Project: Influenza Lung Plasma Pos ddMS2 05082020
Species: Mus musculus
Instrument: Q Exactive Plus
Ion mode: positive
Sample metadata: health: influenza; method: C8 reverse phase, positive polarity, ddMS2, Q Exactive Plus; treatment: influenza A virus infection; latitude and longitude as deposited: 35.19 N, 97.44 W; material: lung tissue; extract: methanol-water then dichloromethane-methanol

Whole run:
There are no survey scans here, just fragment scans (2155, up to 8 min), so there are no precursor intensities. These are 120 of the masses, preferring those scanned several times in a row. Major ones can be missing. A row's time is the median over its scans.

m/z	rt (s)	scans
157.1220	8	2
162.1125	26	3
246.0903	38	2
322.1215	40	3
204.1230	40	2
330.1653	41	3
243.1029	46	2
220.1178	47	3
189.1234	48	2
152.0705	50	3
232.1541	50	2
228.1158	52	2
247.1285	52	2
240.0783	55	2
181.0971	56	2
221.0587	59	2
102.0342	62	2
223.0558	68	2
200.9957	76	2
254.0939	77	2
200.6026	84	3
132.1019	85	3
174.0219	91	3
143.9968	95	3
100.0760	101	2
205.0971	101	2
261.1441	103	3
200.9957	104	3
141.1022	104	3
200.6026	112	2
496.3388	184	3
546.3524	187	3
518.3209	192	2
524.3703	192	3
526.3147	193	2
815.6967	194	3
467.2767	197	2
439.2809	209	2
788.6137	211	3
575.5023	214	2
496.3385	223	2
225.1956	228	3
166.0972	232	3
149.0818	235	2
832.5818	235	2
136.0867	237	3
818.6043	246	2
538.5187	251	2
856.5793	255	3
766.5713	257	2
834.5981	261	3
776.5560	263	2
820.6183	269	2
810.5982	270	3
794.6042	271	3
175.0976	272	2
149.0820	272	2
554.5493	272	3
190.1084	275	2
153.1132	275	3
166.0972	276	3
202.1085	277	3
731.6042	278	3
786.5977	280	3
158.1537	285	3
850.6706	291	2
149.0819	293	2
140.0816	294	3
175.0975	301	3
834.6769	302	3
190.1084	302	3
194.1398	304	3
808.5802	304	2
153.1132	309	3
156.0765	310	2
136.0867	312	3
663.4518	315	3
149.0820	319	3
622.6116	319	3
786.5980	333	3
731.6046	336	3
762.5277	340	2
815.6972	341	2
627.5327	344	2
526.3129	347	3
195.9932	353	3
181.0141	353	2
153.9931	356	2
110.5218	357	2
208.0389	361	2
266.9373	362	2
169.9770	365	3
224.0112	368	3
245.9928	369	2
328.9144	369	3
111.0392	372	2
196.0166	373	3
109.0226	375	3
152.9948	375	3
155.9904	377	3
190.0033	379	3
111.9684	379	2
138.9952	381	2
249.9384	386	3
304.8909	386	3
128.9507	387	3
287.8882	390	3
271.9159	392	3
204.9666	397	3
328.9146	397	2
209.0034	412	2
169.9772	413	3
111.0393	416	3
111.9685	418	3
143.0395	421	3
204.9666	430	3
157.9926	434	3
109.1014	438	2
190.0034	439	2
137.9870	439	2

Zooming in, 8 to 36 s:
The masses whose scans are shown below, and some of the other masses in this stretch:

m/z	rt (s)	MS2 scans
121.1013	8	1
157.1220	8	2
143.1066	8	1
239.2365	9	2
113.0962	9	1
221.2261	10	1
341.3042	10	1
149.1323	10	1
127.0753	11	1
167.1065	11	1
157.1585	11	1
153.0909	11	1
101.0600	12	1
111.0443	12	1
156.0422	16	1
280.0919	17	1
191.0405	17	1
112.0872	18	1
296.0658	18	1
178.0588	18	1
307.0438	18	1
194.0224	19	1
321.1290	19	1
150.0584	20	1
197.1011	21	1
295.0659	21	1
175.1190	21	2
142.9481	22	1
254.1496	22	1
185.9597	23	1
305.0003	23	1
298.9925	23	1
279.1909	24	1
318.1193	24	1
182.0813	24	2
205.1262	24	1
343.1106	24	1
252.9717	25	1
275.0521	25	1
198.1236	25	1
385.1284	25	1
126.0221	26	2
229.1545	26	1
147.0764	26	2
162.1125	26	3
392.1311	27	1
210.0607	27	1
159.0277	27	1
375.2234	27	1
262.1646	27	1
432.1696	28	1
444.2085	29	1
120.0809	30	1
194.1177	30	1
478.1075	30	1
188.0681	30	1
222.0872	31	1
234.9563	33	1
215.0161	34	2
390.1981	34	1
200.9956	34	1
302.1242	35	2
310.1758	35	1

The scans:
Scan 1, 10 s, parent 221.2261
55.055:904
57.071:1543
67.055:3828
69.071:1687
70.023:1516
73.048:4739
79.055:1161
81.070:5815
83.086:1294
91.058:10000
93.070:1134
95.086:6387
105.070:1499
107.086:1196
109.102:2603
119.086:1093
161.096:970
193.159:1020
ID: Peaks explained: 95.086 C7H11+, 81.070 C6H9+. Ion formula C16H29+; adduct and structure open.

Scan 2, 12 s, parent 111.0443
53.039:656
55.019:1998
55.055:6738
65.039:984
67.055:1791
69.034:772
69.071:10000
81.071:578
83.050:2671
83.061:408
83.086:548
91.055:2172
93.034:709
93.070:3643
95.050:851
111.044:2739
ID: Precursor loses CO to 83.050, CO2 to 67.055. Fragments: 83.050 C5H7O+, 55.055 C4H7+, 55.019 C3H3O+. Ion C6H7O2+, likely [M+H]+ of C6H6O2; structure open.

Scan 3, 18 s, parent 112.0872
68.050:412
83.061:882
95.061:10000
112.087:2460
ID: Assigned ions: 95.061 C5H7N2+, 83.061 C4H7N2+, 68.050 C4H6N+. C5H9N3, seen as [M+H]+; assigned to Histamine, NCCc1c[nH]cn1. Likely class: Organonitrogen compounds.
Chance of each structure for C5H9N3 [M+H]+: Histamine, NCCc1c[nH]cn1 97%; something else 3%

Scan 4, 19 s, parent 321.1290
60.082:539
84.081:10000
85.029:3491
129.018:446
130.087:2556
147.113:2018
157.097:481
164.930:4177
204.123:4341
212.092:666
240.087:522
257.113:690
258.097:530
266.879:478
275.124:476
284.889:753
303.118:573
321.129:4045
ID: Assigned ions: 204.123 C9H18NO4+, 84.081 C5H10N+. Ion C12H21N2O8+, likely [M+H]+ of C12H20N2O8; structure open.
Chance of each structure for C12H20N2O8 [M+H]+: NC(CCCCNC(=O)C(O)(CC(=O)O)CC(=O)O)C(=O)O 18%; NCCCCC(NC(=O)C(O)(CC(=O)O)CC(=O)O)C(=O)O (in silico) 4%; NCCCCC(N)C(=O)OC(=O)CC(O)(CC(=O)O)C(=O)O 4%; something else 74%

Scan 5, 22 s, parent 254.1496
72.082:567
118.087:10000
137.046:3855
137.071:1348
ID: Low-mass fragments fit 118.087 C5H12NO2+, 72.082 C4H10N+.

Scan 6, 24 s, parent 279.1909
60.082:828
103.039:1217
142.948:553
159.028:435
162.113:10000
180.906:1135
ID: Tentative composition C12H27N2O5+. Another ion of the same compound would help confirm this.

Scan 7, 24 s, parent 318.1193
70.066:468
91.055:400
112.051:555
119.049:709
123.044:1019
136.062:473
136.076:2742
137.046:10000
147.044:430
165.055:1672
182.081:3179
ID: Low-mass fragments fit 112.051 C4H6N3O+. Ranked ion formulas (unconfirmed): C14H16N5O4+, score 0.42.

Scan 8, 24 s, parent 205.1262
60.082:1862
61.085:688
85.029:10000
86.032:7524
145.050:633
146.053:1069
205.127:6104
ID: Precursor loses C3H9N to 146.053. Ion formula C9H18NO4+; adduct and structure open. The selected precursor is its M+1 isotope peak.

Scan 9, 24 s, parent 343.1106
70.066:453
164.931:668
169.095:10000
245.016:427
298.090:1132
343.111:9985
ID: Ion C12H20N2NaO8+, likely [M+Na]+ of C12H20N2O8; structure open. Likely class: Carboxylic acids and derivatives. Another ion of the same compound would help confirm this.

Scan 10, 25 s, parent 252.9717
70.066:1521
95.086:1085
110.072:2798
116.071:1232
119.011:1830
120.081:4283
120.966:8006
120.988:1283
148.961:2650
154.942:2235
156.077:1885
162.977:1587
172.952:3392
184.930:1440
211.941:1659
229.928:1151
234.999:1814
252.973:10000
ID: No annotation.

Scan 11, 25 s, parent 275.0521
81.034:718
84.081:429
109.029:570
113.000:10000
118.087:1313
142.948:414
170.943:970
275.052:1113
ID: Precursor loses C6H10O5 to 113.000. Assigned product ions: 113.000 CH6O4P+, 109.029 C6H5O2+, 81.034 C5H5O+. [M+H]+ of C7H15O9P; best candidate, uncertain: COP(=O)(O)OC1C(O)C(O)C(O)C(O)C1O.
Chance of each structure for C7H15O9P [M+H]+: COP(=O)(O)OC1C(O)C(O)C(O)C(O)C1O 67%; something else 33%

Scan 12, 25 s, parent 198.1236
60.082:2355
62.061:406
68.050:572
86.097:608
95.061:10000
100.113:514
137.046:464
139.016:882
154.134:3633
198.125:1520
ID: Precursor loses CO2 to 154.134. [M+H]+ of C9H15N3O2; best candidate, uncertain: Hercynine, C[N+](C)(C)C(Cc1cnc[nH]1)C(=O)[O-]. Likely class: Carboxylic acids and derivatives.
Chance of each structure for C9H15N3O2 [M+H]+: Hercynine, C[N+](C)(C)C(Cc1cnc[nH]1)C(=O)[O-] 70%; something else 30%

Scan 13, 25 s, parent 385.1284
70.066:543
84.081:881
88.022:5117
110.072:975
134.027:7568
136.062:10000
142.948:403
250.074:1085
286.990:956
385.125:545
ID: Assigned product ions: 136.062 C5H6N5+, 134.027 C4H8NO2S+, 110.072 C5H8N3+, 88.022 C3H6NS+, 84.081 C5H10N+, 70.066 C4H8N+. Likely S-adenosylhomocysteine, Nc1ncnc2c1ncn2C1OC(CSCCC(N)C(=O)O)C(O)C1O (C14H20N6O5S, [M+H]+). Likely class: 5'-deoxyribonucleosides.
Chance of each structure for C14H20N6O5S [M+H]+: S-adenosylhomocysteine, Nc1ncnc2c1ncn2C1OC(CSCCC(N)C(=O)O)C(O)C1O 89%; something else 11%

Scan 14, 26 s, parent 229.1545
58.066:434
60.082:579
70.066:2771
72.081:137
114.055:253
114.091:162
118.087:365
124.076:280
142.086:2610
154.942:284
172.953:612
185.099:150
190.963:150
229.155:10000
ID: Assigned ions: 142.086 C7H12NO2+, 70.066 C4H8N+, 60.082 C3H10N+, 58.066 C3H8N+. [M]+ of C11H21N2O3; best candidate, uncertain: Tmap, CC(C(=O)N1CCCC1C(=O)[O-])[N+](C)(C)C.
Chance of each structure for C11H20N2O3 [M]+: Tmap, CC(C(=O)N1CCCC1C(=O)[O-])[N+](C)(C)C 68%; something else 32%

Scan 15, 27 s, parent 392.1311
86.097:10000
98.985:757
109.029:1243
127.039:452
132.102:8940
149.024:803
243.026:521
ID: Low-mass fragments fit 109.029 C6H5O2+, 86.097 C5H12N+. Ranked ion formulas (unconfirmed): C17H23NNaO8+, score 0.12; C14H27KNO9+, score 0.08.

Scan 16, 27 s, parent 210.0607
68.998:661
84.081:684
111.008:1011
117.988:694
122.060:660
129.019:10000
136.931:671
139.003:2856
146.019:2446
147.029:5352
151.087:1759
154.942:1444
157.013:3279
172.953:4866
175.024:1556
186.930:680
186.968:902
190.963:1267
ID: Precursor loses H2O + NH3 to 175.024. Ion formula C6H12NO7+; adduct and structure open. A better scan would help confirm this.
Chance of each structure for C6H8O7 [M+NH4]+: Citric acid, O=C(O)CC(O)(CC(=O)O)C(=O)O 48%; something else 52%

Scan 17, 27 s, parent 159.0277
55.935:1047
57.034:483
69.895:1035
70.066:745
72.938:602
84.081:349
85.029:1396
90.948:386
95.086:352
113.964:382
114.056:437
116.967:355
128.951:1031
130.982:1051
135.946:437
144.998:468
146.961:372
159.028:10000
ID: Reads as inorganic or metal-containing ion. A better scan would help confirm this.

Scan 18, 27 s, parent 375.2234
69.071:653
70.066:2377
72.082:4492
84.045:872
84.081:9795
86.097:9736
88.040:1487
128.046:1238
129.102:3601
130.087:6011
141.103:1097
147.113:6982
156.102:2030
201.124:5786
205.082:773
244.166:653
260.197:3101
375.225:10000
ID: Assigned product ions: 147.113 C6H15N2O2+, 130.087 C6H12NO2+, 86.097 C5H12N+, 84.081 C5H10N+. Ion C16H31N4O6+, likely [M+H]+ of C16H30N4O6; structure open. Likely class: Polypeptides.
Chance of each structure for C16H30N4O6 [M+H]+: aspartylleucyllysine, CC(C)CC(NC(=O)C(N)CC(=O)O)C(=O)NC(CCCCN)C(=O)O 27%; aspartylisoleucyllysine, CCC(C)C(NC(=O)C(N)CC(=O)O)C(=O)NC(CCCCN)C(=O)O 6%; leucylaspartyllysine, CC(C)CC(N)C(=O)NC(CC(=O)O)C(=O)NC(CCCCN)C(=O)O 4%; something else 63%

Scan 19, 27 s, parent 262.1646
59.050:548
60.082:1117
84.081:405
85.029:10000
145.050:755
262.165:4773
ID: CAR 5:0;O, C12H23NO5, [M+H]+; acylcarnitine by its class-specific fragments.

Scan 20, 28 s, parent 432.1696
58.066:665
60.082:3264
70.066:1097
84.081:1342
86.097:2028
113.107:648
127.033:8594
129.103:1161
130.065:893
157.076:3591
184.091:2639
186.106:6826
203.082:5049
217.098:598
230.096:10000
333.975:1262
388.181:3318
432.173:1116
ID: Low-mass fragments fit 157.076 C10H9N2+, 86.097 C5H12N+, 84.081 C5H10N+, 70.066 C4H8N+, 60.082 C3H10N+. Ranked ion formulas (unconfirmed): C20H26N5O4S+, score 0.14.

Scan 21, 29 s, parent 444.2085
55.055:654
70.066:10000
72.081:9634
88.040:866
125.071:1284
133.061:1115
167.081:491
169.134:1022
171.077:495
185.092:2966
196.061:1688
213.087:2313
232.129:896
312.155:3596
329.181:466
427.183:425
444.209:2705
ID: Peaks explained: 72.081 C4H10N+, 70.066 C4H8N+. Ion C18H30N5O8+, likely [M+H]+ of C18H29N5O8; structure open. Likely class: Polypeptides.
Chance of each structure for C18H29N5O8 [M+H]+: CC(C)C(NC(=O)C1CCCN1C(=O)C(N)CC(=O)O)C(=O)NC(CC(N)=O)C(=O)O (in silico) 18%; something else 82%

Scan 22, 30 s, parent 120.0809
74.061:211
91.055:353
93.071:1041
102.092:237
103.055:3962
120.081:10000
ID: Peaks explained: 103.055 C8H7+, 93.071 C7H9+. Ion formula C8H10N+; adduct and structure open.

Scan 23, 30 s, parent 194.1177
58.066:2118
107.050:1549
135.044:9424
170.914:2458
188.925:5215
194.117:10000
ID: Precursor loses C3H9N to 135.044. Peaks explained: 135.044 C8H7O2+, 58.066 C3H8N+. Tentatively (4-carboxyphenyl)methyl-trimethylazanium, C[N+](C)(C)Cc1ccc(C(=O)O)cc1 or a related isomer (C11H16NO2, [M]+). Likely class: Benzene and substituted derivatives.
Chance of each structure for C11H16NO2 [M]+: (4-carboxyphenyl)methyl-trimethylazanium, C[N+](C)(C)Cc1ccc(C(=O)O)cc1 46%; (3-carboxyphenyl)methyl-trimethylazanium, C[N+](C)(C)Cc1cccc(C(=O)O)c1 3%; something else 51%

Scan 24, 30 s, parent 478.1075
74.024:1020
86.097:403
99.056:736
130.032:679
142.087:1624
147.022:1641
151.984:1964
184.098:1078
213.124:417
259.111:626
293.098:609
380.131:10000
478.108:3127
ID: Low-mass fragments fit 99.056 C4H7N2O+, 74.024 C2H4NO2+.

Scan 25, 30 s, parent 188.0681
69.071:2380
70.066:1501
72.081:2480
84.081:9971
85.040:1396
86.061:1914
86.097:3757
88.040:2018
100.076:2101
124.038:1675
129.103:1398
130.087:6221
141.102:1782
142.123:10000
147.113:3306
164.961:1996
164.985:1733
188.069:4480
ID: Tentative composition C9H11NNaO2+. Another ion of the same compound would help confirm this.

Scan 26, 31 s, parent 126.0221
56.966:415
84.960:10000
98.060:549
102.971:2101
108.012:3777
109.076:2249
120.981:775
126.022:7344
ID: Precursor loses H2O to 108.012. C2H7NO3S, seen as [M+H]+; assigned to Taurine, NCCS(=O)(=O)O. Much of the strong signal is not assigned to this ion.

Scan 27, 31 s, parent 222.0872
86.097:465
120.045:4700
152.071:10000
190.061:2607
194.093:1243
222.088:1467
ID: Fragments: 152.071 C8H10NO2+, 120.045 C7H6NO+. Ion C10H12N3O3+, likely [M+H]+ of C10H11N3O3; structure open.

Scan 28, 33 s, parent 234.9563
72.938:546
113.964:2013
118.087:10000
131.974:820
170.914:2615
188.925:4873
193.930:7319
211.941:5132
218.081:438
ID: Reads as inorganic or metal-containing ion.

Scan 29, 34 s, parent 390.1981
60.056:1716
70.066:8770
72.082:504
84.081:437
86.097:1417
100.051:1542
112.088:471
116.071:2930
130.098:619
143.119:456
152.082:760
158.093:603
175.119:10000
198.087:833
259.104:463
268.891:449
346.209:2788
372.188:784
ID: Peaks explained: 175.119 C6H15N4O2+, 70.066 C4H8N+. Tentative composition C15H28N5O7+.

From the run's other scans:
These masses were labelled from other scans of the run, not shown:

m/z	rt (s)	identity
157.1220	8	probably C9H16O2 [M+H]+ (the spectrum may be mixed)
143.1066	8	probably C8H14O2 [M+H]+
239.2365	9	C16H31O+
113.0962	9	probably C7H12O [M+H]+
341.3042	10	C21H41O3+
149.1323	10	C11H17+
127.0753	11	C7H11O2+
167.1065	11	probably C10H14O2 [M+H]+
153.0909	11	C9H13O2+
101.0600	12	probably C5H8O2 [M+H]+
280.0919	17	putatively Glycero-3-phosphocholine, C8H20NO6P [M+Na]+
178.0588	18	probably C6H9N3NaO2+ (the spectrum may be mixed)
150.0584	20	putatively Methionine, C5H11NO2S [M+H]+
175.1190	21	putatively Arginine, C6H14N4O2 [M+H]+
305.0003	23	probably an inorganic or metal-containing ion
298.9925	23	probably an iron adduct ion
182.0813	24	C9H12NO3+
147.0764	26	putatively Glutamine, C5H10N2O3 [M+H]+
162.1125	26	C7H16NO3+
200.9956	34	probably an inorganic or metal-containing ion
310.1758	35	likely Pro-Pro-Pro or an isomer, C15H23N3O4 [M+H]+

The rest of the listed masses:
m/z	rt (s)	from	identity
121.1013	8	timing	probably [M+H-2H2O]+ of the molecule that gives 157.1220 (C9H16O2)
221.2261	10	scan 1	C16H29+
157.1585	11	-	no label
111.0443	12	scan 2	probably C6H6O2 [M+H]+
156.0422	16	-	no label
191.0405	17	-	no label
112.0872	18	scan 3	Histamine, C5H9N3 [M+H]+
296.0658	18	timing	probably [M+K]+ of the molecule that gives 280.0919 (putatively Glycero-3-phosphocholine)
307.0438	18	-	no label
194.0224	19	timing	probably [M+2Na-H]+ of the molecule that gives 150.0584 (putatively Methionine)
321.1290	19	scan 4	probably C12H20N2O8 [M+H]+
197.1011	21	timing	probably [M+Na]+ of the molecule that gives 175.1190 (putatively Arginine)
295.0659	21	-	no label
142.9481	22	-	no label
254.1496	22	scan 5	no label
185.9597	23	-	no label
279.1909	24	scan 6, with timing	probably [M+NH4]+ of the molecule that gives 262.1646 (CAR 5:0;O)
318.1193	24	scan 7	no label
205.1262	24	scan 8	perhaps an isotope peak of C9H18NO4+
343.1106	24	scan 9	probably C12H20N2O8 [M+Na]+
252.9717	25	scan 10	no label
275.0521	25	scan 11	tentatively COP(=O)(O)OC1C(O)C(O)C(O)C(O)C1O, C7H15O9P [M+H]+
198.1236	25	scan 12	tentatively Hercynine, C9H15N3O2 [M+H]+
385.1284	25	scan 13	likely S-adenosylhomocysteine, C14H20N6O5S [M+H]+
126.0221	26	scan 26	likely Taurine, C2H7NO3S [M+H]+ (the spectrum may be mixed)
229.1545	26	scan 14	tentatively Tmap, C11H21N2O3 [M]+
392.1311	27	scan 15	no label
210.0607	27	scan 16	probably C6H12NO7+
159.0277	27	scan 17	probably an inorganic or metal-containing ion
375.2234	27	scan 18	probably C16H30N4O6 [M+H]+
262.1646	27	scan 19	CAR 5:0;O, C12H23NO5 [M+H]+
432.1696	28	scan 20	no label
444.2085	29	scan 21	probably C18H29N5O8 [M+H]+
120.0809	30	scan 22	C8H10N+
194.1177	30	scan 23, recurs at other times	tentatively (4-carboxyphenyl)methyl-trimethylazanium or an isomer, C11H16NO2 [M]+, usually a lab contaminant (perhaps background, or a peak's tail)
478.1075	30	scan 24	no label
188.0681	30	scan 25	tentatively C9H11NNaO2+
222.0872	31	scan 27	probably C10H11N3O3 [M+H]+
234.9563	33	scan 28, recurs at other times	probably an inorganic or metal-containing ion (perhaps background, or a peak's tail)
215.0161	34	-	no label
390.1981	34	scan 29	tentatively C15H28N5O7+
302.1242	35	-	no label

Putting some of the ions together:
- At 8 s, 2 masses probably come from one molecule, C9H16O2: 157.1220 [M+H]+ and 121.1013 [M+H-2H2O]+.
- At 17 s, 2 masses probably come from one molecule, putatively Glycero-3-phosphocholine (C8H20NO6P): 280.0919 [M+Na]+ and 296.0658 [M+K]+.
- At 20 s, 2 masses probably come from one molecule, putatively Methionine (C5H11NO2S): 150.0584 [M+H]+ and 194.0224 [M+2Na-H]+.
- At 21 s, 2 masses probably come from one molecule, putatively Arginine (C6H14N4O2): 175.1190 [M+H]+ and 197.1011 [M+Na]+.
- At 27 s, 2 masses probably come from one molecule, CAR 5:0;O (C12H23NO5): 262.1646 [M+H]+ and 279.1909 [M+NH4]+.